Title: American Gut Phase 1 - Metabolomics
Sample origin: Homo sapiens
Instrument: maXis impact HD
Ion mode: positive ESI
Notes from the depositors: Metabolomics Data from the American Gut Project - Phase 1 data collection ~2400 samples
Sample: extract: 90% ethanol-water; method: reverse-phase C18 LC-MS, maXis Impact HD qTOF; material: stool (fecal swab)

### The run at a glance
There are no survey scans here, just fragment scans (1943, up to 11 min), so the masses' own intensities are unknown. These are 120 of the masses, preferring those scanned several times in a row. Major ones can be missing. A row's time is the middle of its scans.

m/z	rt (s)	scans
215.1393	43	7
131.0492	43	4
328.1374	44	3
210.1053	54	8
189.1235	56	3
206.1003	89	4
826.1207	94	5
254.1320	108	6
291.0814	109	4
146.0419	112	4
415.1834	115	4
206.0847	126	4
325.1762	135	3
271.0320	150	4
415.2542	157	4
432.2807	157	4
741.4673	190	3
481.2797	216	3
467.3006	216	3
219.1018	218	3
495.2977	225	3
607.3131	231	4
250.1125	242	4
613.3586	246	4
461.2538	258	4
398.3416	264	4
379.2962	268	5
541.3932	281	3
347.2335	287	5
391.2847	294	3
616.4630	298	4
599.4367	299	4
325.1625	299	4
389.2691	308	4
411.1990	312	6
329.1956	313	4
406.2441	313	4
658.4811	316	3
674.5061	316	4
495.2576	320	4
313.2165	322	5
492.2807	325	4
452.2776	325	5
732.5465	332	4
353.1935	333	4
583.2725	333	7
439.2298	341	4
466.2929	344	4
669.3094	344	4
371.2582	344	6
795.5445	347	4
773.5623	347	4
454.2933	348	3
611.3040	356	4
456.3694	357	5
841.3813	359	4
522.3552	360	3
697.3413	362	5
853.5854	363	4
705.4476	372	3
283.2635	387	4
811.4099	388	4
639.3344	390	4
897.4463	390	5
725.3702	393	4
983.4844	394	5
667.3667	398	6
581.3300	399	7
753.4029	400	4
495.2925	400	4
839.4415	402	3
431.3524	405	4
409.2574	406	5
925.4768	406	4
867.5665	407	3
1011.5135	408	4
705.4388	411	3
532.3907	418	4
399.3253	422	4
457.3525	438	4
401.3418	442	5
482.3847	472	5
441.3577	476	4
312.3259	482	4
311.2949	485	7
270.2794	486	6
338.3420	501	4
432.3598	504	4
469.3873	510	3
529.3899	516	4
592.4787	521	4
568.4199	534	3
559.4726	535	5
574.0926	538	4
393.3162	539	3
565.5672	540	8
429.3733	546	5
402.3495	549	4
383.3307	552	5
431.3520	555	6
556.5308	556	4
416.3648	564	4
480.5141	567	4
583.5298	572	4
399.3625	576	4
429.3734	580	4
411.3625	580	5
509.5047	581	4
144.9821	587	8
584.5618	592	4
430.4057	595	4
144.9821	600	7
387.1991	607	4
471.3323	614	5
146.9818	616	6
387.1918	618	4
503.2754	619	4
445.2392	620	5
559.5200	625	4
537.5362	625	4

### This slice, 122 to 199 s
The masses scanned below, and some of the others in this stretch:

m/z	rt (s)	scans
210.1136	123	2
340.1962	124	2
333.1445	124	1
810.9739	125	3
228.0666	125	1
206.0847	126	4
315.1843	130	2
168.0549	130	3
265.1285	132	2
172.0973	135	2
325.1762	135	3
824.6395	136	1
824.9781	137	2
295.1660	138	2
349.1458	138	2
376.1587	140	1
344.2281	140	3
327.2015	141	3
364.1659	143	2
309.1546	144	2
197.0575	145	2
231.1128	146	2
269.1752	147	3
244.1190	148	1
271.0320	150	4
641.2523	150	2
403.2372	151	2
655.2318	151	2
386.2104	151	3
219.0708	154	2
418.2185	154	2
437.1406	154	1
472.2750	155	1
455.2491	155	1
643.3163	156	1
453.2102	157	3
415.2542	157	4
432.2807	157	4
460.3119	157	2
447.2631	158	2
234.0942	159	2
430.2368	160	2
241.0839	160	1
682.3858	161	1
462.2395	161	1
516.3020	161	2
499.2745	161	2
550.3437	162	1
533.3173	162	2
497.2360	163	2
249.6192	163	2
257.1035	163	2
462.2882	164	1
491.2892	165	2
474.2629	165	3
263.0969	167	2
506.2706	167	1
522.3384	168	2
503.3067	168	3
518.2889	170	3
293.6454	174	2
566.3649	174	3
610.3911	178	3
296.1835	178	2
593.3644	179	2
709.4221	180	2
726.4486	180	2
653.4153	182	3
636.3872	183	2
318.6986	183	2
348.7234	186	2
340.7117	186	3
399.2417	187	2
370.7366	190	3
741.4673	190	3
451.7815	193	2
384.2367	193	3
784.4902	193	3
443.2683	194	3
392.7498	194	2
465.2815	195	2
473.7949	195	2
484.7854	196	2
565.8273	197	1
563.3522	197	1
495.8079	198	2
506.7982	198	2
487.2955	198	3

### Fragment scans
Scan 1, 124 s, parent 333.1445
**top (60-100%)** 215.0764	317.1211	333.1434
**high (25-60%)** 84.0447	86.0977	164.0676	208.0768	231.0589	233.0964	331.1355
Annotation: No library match. Formula: undetermined. Small ions: 84.0447 C4H6NO+. Often a marker: 84.0447 (glutamate or glutamine fragment); isomers are possible.

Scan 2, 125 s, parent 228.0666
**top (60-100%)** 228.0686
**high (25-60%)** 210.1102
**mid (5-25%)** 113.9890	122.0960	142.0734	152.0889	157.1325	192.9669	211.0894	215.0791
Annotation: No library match. Formula: undetermined. Small ions: 122.0960 C8H12N+.

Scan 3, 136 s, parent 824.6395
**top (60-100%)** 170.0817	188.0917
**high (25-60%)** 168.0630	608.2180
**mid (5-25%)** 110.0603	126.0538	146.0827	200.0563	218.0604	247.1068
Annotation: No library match. Formula: undetermined. Small ions: 170.0817 C8H12NO3+, 110.0603 C6H8NO+.

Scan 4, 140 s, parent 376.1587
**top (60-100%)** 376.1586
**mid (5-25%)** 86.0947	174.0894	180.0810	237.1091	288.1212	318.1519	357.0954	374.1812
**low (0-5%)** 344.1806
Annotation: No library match. Formula: undetermined.

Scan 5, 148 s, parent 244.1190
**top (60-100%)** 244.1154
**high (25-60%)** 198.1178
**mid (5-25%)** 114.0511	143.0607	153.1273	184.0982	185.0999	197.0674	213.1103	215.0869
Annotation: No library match. Formula: undetermined. Precursor loses C2H4O2 to 184.0982.

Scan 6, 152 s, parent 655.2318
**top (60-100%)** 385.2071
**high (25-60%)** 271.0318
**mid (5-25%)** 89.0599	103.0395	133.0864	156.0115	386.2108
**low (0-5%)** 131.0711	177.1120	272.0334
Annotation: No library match. Formula: undetermined. Small ions: 103.0395 C4H7O3+, 89.0599 C4H9O2+.

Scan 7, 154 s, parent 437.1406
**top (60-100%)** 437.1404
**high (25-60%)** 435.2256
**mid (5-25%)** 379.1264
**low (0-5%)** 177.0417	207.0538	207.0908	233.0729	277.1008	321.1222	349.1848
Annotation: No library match. Formula: undetermined.

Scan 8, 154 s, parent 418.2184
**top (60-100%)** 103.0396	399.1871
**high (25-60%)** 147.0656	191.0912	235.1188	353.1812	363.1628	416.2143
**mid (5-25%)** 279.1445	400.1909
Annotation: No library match. Formula: undetermined. Small ions: 103.0396 C4H7O3+.

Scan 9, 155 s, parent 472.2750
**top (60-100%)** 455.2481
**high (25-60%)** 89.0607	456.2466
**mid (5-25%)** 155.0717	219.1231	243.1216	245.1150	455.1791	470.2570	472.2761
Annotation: Likely formula C20H38O11 ([M+NH4]+, ion C20H42NO11+). A better scan would help confirm this.

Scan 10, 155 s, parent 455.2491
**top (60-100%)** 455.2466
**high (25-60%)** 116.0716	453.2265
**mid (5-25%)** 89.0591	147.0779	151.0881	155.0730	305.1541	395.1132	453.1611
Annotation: Appears at about the same time as scan 9, and the two masses fit one molecule, C20H38O11, as [M+NH4]+ there and [M+H]+ here. That would make the ion C20H39O11+.

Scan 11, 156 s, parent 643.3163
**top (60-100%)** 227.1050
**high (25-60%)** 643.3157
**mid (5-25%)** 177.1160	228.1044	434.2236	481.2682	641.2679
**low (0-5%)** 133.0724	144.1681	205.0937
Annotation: Likely formula C26H52O16 ([M+Na]+, ion C26H52NaO16+). A better scan would help confirm this.
Chance of each structure for C26H52O16 [M+Na]+: OCCOCCOCCOCCOCCOCCOCCOCCOCCOCCOC1OC(CO)C(O)C(O)C1O (in silico), p=0.11; OCCOCCOCCOCCOCCOCCOCCOCCOCCOCCOCC1OC(O)C(O)C(O)C1O, p=0.03; none of these, p=0.86

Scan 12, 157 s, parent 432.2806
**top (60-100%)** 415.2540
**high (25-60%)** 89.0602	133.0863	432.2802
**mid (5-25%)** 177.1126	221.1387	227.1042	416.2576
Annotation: Peaks explained: 415.2540 C18H39O10+, 89.0602 C4H9O2+. [M+NH4]+ of C18H38O10, probably Nonaethylene glycol, OCCOCCOCCOCCOCCOCCOCCOCCOCCO. Class: Organooxygen compounds.
Chance of each structure for C18H38O10 [M+NH4]+: Nonaethylene glycol, OCCOCCOCCOCCOCCOCCOCCOCCOCCO, p=0.87; none of these, p=0.13

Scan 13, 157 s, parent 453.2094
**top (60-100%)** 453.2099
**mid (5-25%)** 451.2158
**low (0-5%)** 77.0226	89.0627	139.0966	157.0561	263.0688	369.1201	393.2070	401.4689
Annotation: Elutes with scan 12, and the two masses fit one molecule, C18H38O10, as [M+NH4]+ there and [M+K]+ here. The ion is then C18H38KO10+.

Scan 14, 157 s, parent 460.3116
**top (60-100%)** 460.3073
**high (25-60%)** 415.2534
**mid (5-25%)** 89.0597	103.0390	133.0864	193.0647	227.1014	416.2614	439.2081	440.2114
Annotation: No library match. Formula: undetermined. Precursor loses C2H7N to 415.2534. Small ions: 103.0390 C4H7O3+, 89.0597 C4H9O2+. Often a marker: 89.0597 (polyethylene glycol unit); isomers are possible.

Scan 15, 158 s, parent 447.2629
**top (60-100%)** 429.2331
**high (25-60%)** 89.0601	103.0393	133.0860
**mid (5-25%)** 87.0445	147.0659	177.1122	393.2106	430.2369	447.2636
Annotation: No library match. Formula: undetermined. Small ions: 103.0393 C4H7O3+, 89.0601 C4H9O2+, 87.0445 C4H7O2+. Often a marker: 89.0601 (polyethylene glycol unit); isomers are possible.

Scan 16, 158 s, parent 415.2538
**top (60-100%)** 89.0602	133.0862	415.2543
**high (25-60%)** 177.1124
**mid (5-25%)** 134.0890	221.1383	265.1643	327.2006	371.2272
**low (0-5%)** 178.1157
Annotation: Comes out with scan 12, and together they fit one molecule, C18H38O10, as [M+NH4]+ there and [M+H]+ here. Fragments: 221.1383 C10H21O5+, 177.1124 C8H17O4+, 89.0602 C4H9O2+. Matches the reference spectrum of Nonaethylene glycol. Formula C18H38O10, ion [M+H]+, structure C(COCCOCCOCCOCCOCCOCCOCCO)OCCO.

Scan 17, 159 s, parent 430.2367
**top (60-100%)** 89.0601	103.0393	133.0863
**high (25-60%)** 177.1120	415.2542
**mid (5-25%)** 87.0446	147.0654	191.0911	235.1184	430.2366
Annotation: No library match. Formula: undetermined. Small ions: 103.0393 C4H7O3+, 89.0601 C4H9O2+, 87.0446 C4H7O2+. Often a marker: 89.0601 (polyethylene glycol unit); isomers are possible.

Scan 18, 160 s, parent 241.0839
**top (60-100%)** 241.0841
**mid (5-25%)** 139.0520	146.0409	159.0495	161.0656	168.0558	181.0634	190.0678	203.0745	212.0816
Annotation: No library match. Formula: undetermined. Precursor loses C2H4O2 to 181.0634.

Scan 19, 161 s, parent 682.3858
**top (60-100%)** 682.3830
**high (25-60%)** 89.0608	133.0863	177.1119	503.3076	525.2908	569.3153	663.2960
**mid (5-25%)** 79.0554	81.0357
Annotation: Ion formula C28H60NO17+; adduct and structure open. A better scan would help confirm this.

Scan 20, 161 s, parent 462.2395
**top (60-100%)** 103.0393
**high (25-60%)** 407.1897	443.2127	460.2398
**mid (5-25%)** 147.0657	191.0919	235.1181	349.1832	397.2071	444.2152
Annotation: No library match. Formula: undetermined. Small ions: 103.0393 C4H7O3+.

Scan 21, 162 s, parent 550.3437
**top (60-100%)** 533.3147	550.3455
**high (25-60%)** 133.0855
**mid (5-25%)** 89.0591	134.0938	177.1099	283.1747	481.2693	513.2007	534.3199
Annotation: Best ion formula, uncertain: C23H52NO13+. A better scan would help confirm this.
Chance of each structure for C23H48O13 [M+NH4]+: OCCOCCOCCOCC(COCCOCCO)(COCCOCCO)COCCOCCO, p=0.22; COC(O)COCCOCCOCCOCCOCCOCCOCCOCCOCCOCCO, p=0.03; none of these, p=0.75

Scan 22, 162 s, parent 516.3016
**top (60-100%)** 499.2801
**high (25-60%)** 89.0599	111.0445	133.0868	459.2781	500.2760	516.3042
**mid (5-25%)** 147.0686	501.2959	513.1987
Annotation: Best ion formula, uncertain: C22H46NO12+. A better scan would help confirm this.

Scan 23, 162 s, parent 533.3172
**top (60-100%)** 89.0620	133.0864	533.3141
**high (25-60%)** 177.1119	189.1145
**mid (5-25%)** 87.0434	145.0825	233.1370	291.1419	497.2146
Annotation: Fragment formulas: 177.1119 C8H17O4+, 87.0434 C4H7O2+. Likely formula C23H48O13 ([M+H]+, ion C23H49O13+).

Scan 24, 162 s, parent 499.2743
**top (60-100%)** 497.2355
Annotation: Best ion formula, uncertain: C22H43O12+. A better scan would help confirm this. Some main peaks are unassigned, so the spectrum may be mixed.

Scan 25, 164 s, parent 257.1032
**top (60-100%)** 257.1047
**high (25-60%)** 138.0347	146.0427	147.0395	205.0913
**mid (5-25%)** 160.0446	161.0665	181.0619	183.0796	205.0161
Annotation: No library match. Formula: undetermined.

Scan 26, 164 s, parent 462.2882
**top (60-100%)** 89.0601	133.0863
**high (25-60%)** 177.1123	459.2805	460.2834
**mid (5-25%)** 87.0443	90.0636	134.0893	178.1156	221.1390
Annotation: Likely formula C19H40O11 ([M+NH4]+, ion C19H44NO11+). A better scan would help confirm this.
Chance of each structure for C19H40O11 [M+NH4]+: OCCOCCOCCOCCOCCOCCOCCOCCOCCOCO, p=0.18; none of these, p=0.82

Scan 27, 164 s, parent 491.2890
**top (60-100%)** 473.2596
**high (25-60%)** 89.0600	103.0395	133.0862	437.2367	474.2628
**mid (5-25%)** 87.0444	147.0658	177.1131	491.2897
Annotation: Best ion formula, uncertain: C28H44O5P+. The call may need more than this one scan.

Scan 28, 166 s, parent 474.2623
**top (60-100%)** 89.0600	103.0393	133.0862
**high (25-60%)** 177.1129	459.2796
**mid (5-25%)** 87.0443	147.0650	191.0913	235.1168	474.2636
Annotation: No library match. Formula: undetermined. Small ions: 103.0393 C4H7O3+, 89.0600 C4H9O2+, 87.0443 C4H7O2+. Often a marker: 89.0600 (polyethylene glycol unit); isomers are possible.

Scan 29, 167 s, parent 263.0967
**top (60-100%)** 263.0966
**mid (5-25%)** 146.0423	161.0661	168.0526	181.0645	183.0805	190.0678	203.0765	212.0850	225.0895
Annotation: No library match. Formula: undetermined. Precursor loses C2H4O2 to 203.0765.

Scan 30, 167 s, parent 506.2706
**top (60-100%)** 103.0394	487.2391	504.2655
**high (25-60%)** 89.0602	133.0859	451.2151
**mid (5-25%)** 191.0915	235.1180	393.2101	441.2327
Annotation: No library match. Formula: undetermined. Small ions: 103.0394 C4H7O3+, 89.0602 C4H9O2+. Often a marker: 89.0602 (polyethylene glycol unit); isomers are possible.

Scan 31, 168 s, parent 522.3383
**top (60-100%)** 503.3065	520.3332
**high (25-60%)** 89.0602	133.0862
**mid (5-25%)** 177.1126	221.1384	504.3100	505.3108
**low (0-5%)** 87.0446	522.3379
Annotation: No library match. Formula: undetermined. Small ions: 89.0602 C4H9O2+. Often a marker: 89.0602 (polyethylene glycol unit); isomers are possible.

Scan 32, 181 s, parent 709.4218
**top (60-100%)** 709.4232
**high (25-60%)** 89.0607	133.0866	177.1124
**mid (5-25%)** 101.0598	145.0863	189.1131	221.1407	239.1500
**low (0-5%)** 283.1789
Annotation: Best ion formula, uncertain: C31H65O17+. Another ion of the same compound would help confirm this.

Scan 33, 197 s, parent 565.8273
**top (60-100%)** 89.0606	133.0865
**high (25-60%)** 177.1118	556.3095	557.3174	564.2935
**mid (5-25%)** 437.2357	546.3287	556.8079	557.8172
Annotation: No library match. Formula: undetermined.

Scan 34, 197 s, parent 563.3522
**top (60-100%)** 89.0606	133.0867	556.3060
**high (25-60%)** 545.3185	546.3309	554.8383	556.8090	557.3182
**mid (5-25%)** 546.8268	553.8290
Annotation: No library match. Formula: undetermined.

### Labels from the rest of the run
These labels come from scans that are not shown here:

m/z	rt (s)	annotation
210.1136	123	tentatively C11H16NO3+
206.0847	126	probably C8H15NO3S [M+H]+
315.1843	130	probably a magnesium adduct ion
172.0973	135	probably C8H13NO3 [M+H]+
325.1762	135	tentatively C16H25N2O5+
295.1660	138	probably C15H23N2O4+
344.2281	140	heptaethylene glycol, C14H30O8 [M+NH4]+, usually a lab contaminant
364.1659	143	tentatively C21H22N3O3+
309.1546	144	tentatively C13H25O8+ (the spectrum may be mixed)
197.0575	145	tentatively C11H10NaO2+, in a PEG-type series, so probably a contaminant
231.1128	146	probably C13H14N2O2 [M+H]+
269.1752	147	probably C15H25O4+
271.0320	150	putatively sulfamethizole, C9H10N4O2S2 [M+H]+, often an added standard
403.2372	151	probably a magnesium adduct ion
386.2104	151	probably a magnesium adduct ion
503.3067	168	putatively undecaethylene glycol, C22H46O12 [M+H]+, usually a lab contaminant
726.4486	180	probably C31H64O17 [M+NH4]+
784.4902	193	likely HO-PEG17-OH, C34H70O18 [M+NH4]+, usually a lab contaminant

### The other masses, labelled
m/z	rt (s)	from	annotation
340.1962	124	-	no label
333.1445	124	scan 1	no label
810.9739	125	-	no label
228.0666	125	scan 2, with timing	probably [M+Na]+ of the molecule that gives 206.0847 (C8H15NO3S)
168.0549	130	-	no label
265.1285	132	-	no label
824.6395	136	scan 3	no label
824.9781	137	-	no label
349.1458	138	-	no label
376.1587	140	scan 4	no label
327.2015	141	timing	probably [M+H]+ of the molecule that gives 344.2281 (heptaethylene glycol), usually a lab contaminant
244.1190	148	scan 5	no label
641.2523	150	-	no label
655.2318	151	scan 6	no label
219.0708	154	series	likely an ethoxylated polymer, one of a series 44.026 Da apart in neutral mass
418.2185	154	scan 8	no label
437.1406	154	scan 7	no label
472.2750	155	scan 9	probably C20H38O11 [M+NH4]+
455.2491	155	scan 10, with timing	probably [M+H]+ of the molecule that gives 472.2750 (C20H38O11)
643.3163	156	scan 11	probably C26H52O16 [M+Na]+
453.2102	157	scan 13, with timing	probably [M+K]+ of the molecule that gives 415.2542 (putatively Nonaethylene glycol), usually a lab contaminant
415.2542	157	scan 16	putatively Nonaethylene glycol, C18H38O10 [M+H]+, usually a lab contaminant
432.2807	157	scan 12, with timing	probably [M+NH4]+ of the molecule that gives 415.2542 (putatively Nonaethylene glycol), usually a lab contaminant
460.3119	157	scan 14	no label
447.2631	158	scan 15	no label
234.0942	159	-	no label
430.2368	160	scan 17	no label
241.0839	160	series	likely an ethoxylated polymer, one of a series 44.026 Da apart in neutral mass
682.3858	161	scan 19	probably C28H60NO17+
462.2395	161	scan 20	no label
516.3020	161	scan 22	tentatively C22H46NO12+
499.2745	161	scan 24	tentatively C22H43O12+ (the spectrum may be mixed)
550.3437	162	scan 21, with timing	probably [M+NH4]+ of the molecule that gives 533.3173 (C23H48O13)
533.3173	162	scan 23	probably C23H48O13 [M+H]+
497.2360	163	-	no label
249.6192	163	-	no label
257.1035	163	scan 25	no label
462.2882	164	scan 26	probably C19H40O11 [M+NH4]+
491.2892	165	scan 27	tentatively C28H44O5P+
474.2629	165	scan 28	no label
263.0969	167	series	likely an ethoxylated polymer, one of a series 44.026 Da apart in neutral mass
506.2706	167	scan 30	no label
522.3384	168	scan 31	no label
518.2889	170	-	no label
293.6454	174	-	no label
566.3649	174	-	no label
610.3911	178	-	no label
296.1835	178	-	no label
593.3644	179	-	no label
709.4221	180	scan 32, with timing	probably [M+H]+ of the molecule that gives 726.4486 (C31H64O17)
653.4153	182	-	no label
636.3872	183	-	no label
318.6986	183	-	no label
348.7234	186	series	likely an ethoxylated polymer, one of a series 44.026 Da apart in neutral mass
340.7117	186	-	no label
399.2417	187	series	likely an ethoxylated polymer, one of a series 44.026 Da apart in neutral mass
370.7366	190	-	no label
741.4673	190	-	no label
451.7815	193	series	likely an ethoxylated polymer, one of a series 44.026 Da apart in neutral mass
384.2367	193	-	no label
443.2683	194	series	likely an ethoxylated polymer, one of a series 44.026 Da apart in neutral mass
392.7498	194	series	likely an ethoxylated polymer, one of a series 44.026 Da apart in neutral mass
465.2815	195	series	likely an ethoxylated polymer, one of a series 44.026 Da apart in neutral mass
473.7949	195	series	likely an ethoxylated polymer, one of a series 44.026 Da apart in neutral mass
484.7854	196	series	likely an ethoxylated polymer, one of a series 44.026 Da apart in neutral mass
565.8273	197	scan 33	no label
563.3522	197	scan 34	no label
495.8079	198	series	likely an ethoxylated polymer, one of a series 44.026 Da apart in neutral mass
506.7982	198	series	likely an ethoxylated polymer, one of a series 44.026 Da apart in neutral mass
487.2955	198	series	likely an ethoxylated polymer, one of a series 44.026 Da apart in neutral mass

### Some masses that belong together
- At 126 s, 2 masses probably come from one molecule, C8H15NO3S: 206.0847 [M+H]+ and 228.0666 [M+Na]+.
- At 140 s, 2 masses probably come from one molecule, heptaethylene glycol (C14H30O8), usually a lab contaminant: 344.2281 [M+NH4]+ and 327.2015 [M+H]+.
- At 155 s, 2 masses probably come from one molecule, C20H38O11: 472.2750 [M+NH4]+ and 455.2491 [M+H]+.
- At 157 s, 3 masses probably come from one molecule, putatively Nonaethylene glycol (C18H38O10), usually a lab contaminant: 415.2542 [M+H]+, 432.2807 [M+NH4]+ and 453.2102 [M+K]+.
- At 162 s, 2 masses probably come from one molecule, C23H48O13: 533.3173 [M+H]+ and 550.3437 [M+NH4]+.
- At 180 s, 2 masses probably come from one molecule, C31H64O17: 726.4486 [M+NH4]+ and 709.4221 [M+H]+.